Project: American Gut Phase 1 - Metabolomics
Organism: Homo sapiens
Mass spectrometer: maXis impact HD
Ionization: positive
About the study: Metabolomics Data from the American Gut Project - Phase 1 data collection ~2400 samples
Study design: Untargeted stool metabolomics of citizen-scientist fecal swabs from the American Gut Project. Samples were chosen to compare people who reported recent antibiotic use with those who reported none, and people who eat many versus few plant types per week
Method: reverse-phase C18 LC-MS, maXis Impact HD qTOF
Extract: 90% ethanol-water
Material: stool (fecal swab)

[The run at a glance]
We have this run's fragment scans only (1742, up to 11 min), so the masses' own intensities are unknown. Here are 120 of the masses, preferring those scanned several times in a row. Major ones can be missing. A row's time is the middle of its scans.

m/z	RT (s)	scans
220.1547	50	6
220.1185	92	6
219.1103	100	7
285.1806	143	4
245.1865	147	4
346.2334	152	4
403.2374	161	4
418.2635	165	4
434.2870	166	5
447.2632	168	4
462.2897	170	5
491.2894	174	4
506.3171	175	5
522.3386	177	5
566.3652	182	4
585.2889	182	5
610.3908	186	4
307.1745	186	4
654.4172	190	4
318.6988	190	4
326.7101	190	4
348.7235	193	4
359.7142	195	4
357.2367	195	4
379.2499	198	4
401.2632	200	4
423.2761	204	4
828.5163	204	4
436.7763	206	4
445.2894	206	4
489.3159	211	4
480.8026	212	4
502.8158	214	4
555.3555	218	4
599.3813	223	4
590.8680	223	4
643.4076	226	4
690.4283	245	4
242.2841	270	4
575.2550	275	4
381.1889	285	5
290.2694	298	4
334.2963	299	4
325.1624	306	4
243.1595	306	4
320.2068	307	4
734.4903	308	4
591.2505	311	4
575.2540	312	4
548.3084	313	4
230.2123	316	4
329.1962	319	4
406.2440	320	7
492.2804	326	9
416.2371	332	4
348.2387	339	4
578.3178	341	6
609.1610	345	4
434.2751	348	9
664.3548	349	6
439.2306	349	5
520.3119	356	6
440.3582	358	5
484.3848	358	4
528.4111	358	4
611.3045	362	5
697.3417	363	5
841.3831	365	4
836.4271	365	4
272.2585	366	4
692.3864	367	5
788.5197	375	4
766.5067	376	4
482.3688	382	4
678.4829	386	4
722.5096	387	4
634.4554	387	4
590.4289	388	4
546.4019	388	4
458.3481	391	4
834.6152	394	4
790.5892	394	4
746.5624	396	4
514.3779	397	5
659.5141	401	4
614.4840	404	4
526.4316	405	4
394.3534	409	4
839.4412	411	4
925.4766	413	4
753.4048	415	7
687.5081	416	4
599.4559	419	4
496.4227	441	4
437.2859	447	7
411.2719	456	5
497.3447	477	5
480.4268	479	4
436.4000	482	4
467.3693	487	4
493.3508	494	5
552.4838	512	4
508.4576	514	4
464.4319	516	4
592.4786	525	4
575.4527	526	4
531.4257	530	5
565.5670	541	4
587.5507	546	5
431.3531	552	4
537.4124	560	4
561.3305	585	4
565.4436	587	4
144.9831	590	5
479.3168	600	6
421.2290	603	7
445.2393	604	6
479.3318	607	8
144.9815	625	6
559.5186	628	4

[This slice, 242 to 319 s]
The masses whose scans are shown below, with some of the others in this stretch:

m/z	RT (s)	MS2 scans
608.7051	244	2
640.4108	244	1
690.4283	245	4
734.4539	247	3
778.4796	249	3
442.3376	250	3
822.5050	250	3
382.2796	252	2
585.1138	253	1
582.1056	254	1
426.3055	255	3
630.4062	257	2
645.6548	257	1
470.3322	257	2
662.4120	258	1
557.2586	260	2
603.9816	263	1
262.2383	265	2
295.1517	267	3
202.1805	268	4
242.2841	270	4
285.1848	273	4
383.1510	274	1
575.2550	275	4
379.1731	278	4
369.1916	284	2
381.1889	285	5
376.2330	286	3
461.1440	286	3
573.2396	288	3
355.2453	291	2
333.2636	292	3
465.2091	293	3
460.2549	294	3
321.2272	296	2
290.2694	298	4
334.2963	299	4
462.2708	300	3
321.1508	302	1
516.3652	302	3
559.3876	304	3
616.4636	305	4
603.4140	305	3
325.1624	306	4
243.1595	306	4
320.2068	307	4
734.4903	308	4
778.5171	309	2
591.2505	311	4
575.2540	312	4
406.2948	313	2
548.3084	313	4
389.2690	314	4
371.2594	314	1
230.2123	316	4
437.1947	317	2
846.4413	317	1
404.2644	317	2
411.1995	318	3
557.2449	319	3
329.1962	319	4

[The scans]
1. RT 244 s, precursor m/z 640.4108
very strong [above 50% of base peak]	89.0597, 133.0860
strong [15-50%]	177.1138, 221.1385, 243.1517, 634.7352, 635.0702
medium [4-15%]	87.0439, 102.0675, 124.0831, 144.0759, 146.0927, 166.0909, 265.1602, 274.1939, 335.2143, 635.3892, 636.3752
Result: Small ions: 144.0759 C5H10N3O2+, 89.0597 C4H9O2+, 87.0439 C4H7O2+. Commonly read as 89.0597 (polyethylene glycol unit), though other structures fit. Formula: undetermined. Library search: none.

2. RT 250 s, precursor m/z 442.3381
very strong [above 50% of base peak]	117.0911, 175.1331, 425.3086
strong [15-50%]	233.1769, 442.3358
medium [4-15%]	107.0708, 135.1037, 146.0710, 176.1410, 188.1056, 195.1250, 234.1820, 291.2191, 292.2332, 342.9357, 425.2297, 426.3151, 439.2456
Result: The ion is C21H48NO8+.
Peaks:
- 107.0708 = C4H11O3+
- 117.0911 = C6H13O2+
- 175.1331 = C9H19O3+
- 188.1056 = C12H14NO+
- 233.1769 = C15H23NO+•
- 425.3086 = C21H45O8+ loss of NH3
- 442.3358 = C21H48NO8+ (precursor)

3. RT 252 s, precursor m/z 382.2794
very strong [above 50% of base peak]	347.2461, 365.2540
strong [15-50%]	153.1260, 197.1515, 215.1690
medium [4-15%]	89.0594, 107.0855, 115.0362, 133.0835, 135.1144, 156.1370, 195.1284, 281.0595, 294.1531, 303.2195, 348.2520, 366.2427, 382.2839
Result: Mass differences fit NH3 to 365.2540. Small ions: 107.0855 C8H11+, 89.0594 C4H9O2+. Formula: undetermined. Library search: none.

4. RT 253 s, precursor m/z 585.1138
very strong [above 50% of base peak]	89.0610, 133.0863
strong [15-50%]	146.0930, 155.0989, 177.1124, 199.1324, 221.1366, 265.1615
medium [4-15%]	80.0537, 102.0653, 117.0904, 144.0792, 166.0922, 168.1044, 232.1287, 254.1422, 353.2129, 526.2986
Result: Small ions: 102.0653 C3H8N3O+. Formula: undetermined. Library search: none.

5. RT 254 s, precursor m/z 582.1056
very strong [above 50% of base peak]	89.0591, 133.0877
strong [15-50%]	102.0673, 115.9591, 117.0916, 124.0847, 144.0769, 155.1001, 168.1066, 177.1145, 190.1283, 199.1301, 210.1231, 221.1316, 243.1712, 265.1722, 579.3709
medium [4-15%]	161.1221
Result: Small ions: 117.0916 C6H13O2+, 89.0591 C4H9O2+. Commonly read as 89.0591 (polyethylene glycol unit), though other structures fit. Formula: undetermined. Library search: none.

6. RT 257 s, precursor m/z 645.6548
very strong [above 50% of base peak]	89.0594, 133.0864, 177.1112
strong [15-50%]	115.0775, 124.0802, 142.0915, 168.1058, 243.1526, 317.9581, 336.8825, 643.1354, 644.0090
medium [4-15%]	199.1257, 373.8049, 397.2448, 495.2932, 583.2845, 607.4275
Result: Small ions: 89.0594 C4H9O2+. Commonly read as 89.0594 (polyethylene glycol unit), though other structures fit. Formula: undetermined. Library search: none.

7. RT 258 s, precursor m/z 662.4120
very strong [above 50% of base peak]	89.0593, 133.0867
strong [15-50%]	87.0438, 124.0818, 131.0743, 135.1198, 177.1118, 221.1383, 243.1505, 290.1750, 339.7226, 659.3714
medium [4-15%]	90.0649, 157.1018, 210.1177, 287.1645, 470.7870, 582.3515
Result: Tentative composition C33H60NO12+.

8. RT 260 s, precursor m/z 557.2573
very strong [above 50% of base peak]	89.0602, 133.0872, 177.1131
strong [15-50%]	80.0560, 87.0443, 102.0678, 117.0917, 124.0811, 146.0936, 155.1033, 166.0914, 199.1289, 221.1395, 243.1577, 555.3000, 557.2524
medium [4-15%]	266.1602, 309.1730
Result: Small ions: 117.0917 C6H13O2+, 89.0602 C4H9O2+, 87.0443 C4H7O2+. Commonly read as 89.0602 (polyethylene glycol unit), though other structures fit. Formula: undetermined. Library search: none.

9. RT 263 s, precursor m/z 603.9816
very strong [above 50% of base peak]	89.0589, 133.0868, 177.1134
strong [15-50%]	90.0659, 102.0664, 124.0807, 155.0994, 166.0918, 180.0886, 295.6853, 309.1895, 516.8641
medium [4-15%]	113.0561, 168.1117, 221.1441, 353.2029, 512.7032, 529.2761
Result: Small ions: 89.0589 C4H9O2+. Commonly read as 89.0589 (polyethylene glycol unit), though other structures fit. Formula: undetermined. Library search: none.

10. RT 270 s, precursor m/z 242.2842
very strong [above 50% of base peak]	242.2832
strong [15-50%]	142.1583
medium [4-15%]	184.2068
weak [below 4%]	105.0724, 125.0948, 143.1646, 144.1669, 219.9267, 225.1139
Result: The ion is C16H36N+. Class: Organonitrogen compounds.
Peaks:
- 142.1583 = C9H20N+ loss of C7H16
- 184.2068 = C12H26N+ loss of C4H10
- 242.2832 = C16H36N+ (precursor)

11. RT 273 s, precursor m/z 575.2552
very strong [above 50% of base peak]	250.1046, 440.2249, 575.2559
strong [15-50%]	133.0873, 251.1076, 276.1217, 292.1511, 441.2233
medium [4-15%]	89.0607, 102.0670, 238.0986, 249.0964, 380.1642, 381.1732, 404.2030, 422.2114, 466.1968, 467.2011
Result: para-Hydroxyatorvastatin, CC(C)c1c(C(=O)Nc2ccc(O)cc2)c(-c2ccccc2)c(-c2ccc(F)cc2)n1CCC(O)CC(O)CC(=O)O or a close isomer (C33H35FN2O6, [M+H]+). Class: Pyrroles.
Structure candidates for C33H35FN2O6 [M+H]+, most likely first:
- para-Hydroxyatorvastatin, CC(C)c1c(C(=O)Nc2ccc(O)cc2)c(-c2ccccc2)c(-c2ccc(F)cc2)n1CCC(O)CC(O)CC(=O)O, p=0.44
- ortho-Hydroxyatorvastatin, CC(C)c1c(C(=O)Nc2ccccc2O)c(-c2ccccc2)c(-c2ccc(F)cc2)n1CCC(O)CC(O)CC(=O)O, p=0.12
- not listed, p=0.44
Peaks:
- 276.1217 = C15H18NO4+
- 404.2030 = C26H27FNO2+ loss of C7H9NO4
- 441.2233 = C30H30FO2+ loss of C3H6N2O4
- 467.2011 = C31H28FO3+ loss of C2H8N2O3
- 575.2559 = C33H36FN2O6+ (precursor)

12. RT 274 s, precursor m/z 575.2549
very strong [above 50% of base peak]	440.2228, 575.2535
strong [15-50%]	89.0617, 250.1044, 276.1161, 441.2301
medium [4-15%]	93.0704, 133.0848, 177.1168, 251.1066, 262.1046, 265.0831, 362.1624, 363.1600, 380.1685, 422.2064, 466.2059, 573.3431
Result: Ion C33H36FN2O6+, likely [M+H]+ of C33H35FN2O6; structure open. Class: Pyrroles.
Structure candidates for C33H35FN2O6 [M+H]+, most likely first:
- ortho-Hydroxyatorvastatin, CC(C)c1c(C(=O)Nc2ccccc2O)c(-c2ccccc2)c(-c2ccc(F)cc2)n1CCC(O)CC(O)CC(=O)O, p=0.21
- para-Hydroxyatorvastatin, CC(C)c1c(C(=O)Nc2ccc(O)cc2)c(-c2ccccc2)c(-c2ccc(F)cc2)n1CCC(O)CC(O)CC(=O)O, p=0.19
- CC(C)c1c(C(=O)Nc2cccc(O)c2)c(-c2ccccc2)c(-c2ccc(F)cc2)n1CCC(O)CC(O)CC(=O)O, p=0.06
- CC(C)c1c(C(=O)Nc2ccc(O)cc2)c(-c2ccccc2)c(-c2ccccc2F)n1CCC(O)CC(O)CC(=O)O, p=0.06
- not listed, p=0.48
Peaks:
- 265.0831 = C9H14FN2O6+
- 276.1161 = C19H15FN+
- 380.1685 = C26H21FN2+•
- 422.2064 = C26H30O5+•
- 466.2059 = C30H27FN2O2+•
- 575.2535 = C33H36FN2O6+ (precursor)

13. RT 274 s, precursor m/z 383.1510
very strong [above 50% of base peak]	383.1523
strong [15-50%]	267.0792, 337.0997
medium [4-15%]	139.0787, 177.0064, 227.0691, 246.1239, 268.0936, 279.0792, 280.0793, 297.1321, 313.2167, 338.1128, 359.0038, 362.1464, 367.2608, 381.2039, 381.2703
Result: Ion C22H24ClN2O2+, likely [M+H]+ of C22H23ClN2O2; structure open.

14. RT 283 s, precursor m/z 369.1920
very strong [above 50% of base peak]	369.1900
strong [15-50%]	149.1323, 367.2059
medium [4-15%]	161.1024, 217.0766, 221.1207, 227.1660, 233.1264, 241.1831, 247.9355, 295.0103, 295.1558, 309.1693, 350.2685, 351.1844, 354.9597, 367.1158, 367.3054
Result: Mass differences fit C2H4O2 to 309.1693. Small ions: 149.1323 C11H17+. Formula: undetermined. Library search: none.

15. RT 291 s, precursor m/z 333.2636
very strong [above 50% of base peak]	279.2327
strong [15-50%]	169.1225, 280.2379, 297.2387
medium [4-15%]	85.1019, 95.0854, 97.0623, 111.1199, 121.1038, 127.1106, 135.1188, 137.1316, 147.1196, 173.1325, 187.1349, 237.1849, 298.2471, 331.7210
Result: Ion C18H37O5+, likely [M+H]+ of C18H36O5; structure open. Class: Fatty Acyls.
Structure candidates for C18H36O5 [M+H]+, most likely first:
- 10,11,12-trihydroxyoctadecanoic acid, CCCCCCC(O)C(O)C(O)CCCCCCCCC(=O)O, p=0.09
- 9,11,12-trihydroxyoctadecanoic acid, CCCCCCC(O)C(O)CC(O)CCCCCCCC(=O)O, p=0.04
- 9,10,12-trihydroxyoctadecanoic acid, CCCCCCC(O)CC(O)C(O)CCCCCCCC(=O)O, p=0.04
- Isophloionolic acid, O=C(O)CCCCCCCC(O)C(O)CCCCCCCCO, p=0.03
- not listed, p=0.80
Peaks:
- 85.1019 = C6H13+
- 95.0854 = C7H11+
- 127.1106 = C8H15O+
- 137.1316 = C10H17+
- 169.1225 = C10H17O2+
- 173.1325 = C13H17+
- 237.1849 = C15H25O2+
- 279.2327 = C18H31O2+ loss of 3 H2O

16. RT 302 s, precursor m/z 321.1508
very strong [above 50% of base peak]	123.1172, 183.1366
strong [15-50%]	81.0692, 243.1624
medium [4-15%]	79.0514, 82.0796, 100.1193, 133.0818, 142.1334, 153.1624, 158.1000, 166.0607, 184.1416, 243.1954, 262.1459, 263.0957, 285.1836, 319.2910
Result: Small ions: 123.1172 C9H15+, 81.0692 C6H9+. Formula: undetermined. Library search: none.

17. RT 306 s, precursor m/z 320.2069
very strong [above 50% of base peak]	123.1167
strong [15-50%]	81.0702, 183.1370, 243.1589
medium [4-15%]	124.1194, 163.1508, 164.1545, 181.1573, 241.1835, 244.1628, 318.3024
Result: Ion C15H30NO6+, likely [M+NH4]+ of C15H26O6; structure open.
Peaks:
- 81.0702 = C6H9+
- 123.1167 = C9H15+ loss of C6H15NO6
- 181.1573 = C12H21O+ loss of C3H9NO5
- 183.1370 = C11H19O2+ loss of C4H11NO4
- 243.1589 = C13H23O4+ loss of C2H7NO2

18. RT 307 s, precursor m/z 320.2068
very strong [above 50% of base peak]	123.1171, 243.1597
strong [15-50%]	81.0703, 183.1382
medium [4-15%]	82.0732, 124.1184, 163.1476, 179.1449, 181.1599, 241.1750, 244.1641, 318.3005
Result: Ion C15H30NO6+, likely [M+NH4]+ of C15H26O6; structure open.
Peaks:
- 81.0703 = C6H9+
- 123.1171 = C9H15+ loss of C6H15NO6
- 163.1476 = C12H19+
- 183.1382 = C11H19O2+ loss of C4H11NO4
- 243.1597 = C13H23O4+ loss of C2H7NO2

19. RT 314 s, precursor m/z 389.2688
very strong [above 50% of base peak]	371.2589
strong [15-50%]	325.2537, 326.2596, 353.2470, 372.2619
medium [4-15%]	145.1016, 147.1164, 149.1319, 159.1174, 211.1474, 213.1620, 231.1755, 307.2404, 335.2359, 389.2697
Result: The ion is C24H37O4+. Class: Steroids and steroid derivatives.
Peaks:
- 145.1016 = C11H13+
- 147.1164 = C11H15+
- 149.1319 = C11H17+
- 159.1174 = C12H15+
- 211.1474 = C16H19+ loss of C8H18O4
- 213.1620 = C16H21+ loss of C8H16O4
- 307.2404 = C23H31+
- 325.2537 = C23H33O+ loss of CH2O2 + H2O
- 335.2359 = C24H31O+ loss of 3 H2O
- 353.2470 = C24H33O2+ loss of 2 H2O
- 371.2589 = C24H35O3+ loss of H2O
- 389.2697 = C24H37O4+ (precursor)

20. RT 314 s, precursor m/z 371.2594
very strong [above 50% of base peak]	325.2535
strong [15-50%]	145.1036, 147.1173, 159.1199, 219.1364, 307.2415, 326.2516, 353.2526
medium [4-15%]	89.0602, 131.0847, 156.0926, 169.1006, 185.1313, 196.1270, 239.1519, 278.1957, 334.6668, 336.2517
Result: Mass differences fit CH2O2 to 325.2535, CH2O2 + H2O to 307.2415. Small ions: 169.1006 C13H13+, 147.1173 C11H15+, 131.0847 C10H11+, 89.0602 C4H9O2+. Formula: undetermined. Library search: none.

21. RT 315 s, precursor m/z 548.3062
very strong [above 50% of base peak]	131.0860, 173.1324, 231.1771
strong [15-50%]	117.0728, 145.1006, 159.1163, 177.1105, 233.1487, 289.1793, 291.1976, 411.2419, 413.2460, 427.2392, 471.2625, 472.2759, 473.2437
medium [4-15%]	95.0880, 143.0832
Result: Tentative composition C26H46NO11+. A better scan would help confirm this.
Peaks:
- 131.0860 = C10H11+
- 145.1006 = C11H13+
- 159.1163 = C12H15+
- 173.1324 = C13H17+
- 289.1793 = C18H25O3+
- 291.1976 = C21H25N+•
- 411.2419 = C25H33NO4+•
- 472.2759 = C20H42NO11+ loss of C6H4

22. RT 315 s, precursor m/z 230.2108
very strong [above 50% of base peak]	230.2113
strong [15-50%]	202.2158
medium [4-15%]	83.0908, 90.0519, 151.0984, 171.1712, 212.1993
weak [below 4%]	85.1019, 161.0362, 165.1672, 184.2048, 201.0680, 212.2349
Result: Ion C13H28NO2+, likely [M+H]+ of C13H27NO2; structure open.
Peaks:
- 85.1019 = C6H13+ loss of C7H15NO2
- 184.2048 = C12H26N+ loss of CH2O2
- 202.2158 = C12H28NO+ loss of CO
- 212.1993 = C13H26NO+ loss of H2O
- 230.2113 = C13H28NO2+ (precursor)

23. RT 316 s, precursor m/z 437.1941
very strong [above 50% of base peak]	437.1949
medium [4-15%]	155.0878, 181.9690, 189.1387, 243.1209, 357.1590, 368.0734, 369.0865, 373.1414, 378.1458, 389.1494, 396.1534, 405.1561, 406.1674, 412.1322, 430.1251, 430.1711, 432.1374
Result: Tentative composition C24H30NaO6+. A better scan would help confirm this.

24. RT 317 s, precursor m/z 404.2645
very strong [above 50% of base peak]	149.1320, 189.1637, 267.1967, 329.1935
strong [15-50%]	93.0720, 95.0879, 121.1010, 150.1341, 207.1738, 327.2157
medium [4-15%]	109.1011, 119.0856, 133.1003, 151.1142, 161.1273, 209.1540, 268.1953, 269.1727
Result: The ion is C20H38NO7+.
Peaks:
- 109.1011 = C8H13+
- 119.0856 = C9H11+
- 121.1010 = C9H13+
- 149.1320 = C11H17+
- 189.1637 = C14H21+
- 207.1738 = C14H23O+ loss of C6H15NO6
- 209.1540 = C13H21O2+ loss of C7H17NO5
- 267.1967 = C19H25N+•
- 269.1727 = C15H25O4+ loss of C5H13NO3
- 327.2157 = C18H31O5+ loss of C2H7NO2
- 329.1935 = C17H29O6+ loss of C3H9NO

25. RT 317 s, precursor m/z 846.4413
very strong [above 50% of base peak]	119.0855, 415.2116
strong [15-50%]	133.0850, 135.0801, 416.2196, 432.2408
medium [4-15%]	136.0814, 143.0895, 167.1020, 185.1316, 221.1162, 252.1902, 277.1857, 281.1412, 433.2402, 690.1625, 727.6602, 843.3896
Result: Small ions: 119.0855 C9H11+. Formula: undetermined. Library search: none.

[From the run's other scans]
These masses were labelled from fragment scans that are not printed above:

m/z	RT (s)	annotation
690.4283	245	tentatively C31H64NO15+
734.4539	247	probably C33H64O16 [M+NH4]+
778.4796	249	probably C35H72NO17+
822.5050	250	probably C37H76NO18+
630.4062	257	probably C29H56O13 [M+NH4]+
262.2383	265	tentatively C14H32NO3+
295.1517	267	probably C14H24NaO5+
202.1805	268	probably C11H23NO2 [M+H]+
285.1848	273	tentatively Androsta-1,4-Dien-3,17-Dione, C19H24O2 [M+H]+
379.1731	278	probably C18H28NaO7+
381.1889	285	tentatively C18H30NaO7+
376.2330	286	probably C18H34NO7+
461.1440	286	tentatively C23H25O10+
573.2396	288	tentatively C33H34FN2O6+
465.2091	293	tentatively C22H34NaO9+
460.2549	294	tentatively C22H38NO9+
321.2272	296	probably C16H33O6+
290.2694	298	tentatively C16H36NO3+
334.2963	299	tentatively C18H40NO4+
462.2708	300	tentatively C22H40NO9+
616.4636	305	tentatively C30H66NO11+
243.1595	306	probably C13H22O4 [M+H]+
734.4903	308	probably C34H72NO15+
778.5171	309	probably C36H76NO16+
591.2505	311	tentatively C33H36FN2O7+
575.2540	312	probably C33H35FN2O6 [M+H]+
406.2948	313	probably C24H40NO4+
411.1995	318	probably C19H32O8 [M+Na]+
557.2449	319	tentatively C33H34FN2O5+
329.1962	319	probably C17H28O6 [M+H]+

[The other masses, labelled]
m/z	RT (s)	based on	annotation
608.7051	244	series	likely an ethoxylated polymer, one of a series 44.026 Da apart in neutral mass
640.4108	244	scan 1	not assigned
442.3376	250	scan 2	C21H48NO8+
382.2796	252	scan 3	not assigned
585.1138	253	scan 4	not assigned
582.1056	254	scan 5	not assigned
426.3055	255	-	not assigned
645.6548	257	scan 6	not assigned
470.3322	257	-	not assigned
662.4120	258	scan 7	tentatively C33H60NO12+
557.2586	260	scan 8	not assigned
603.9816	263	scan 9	not assigned
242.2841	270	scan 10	C16H36N+
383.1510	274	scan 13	probably C22H23ClN2O2 [M+H]+
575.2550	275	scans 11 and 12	para-Hydroxyatorvastatin or an isomer, C33H35FN2O6 [M+H]+
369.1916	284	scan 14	not assigned
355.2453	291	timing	probably [M+Na]+ of the molecule that gives 333.2636 (C18H36O5)
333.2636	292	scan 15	probably C18H36O5 [M+H]+
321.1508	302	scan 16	not assigned
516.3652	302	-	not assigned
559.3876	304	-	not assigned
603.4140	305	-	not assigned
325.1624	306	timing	probably [M+Na]+ of the molecule that gives 320.2068 (C15H26O6)
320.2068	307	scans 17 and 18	probably C15H26O6 [M+NH4]+
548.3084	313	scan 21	tentatively C26H46NO11+
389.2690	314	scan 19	C24H37O4+
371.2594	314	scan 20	not assigned
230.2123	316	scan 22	probably C13H27NO2 [M+H]+
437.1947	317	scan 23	tentatively C24H30NaO6+
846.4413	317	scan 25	not assigned
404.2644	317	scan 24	C20H38NO7+

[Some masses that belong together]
- At 292 s, 2 masses probably come from one molecule, C18H36O5: 333.2636 [M+H]+ and 355.2453 [M+Na]+.
- At 307 s, 2 masses probably come from one molecule, C15H26O6: 320.2068 [M+NH4]+ and 325.1624 [M+Na]+.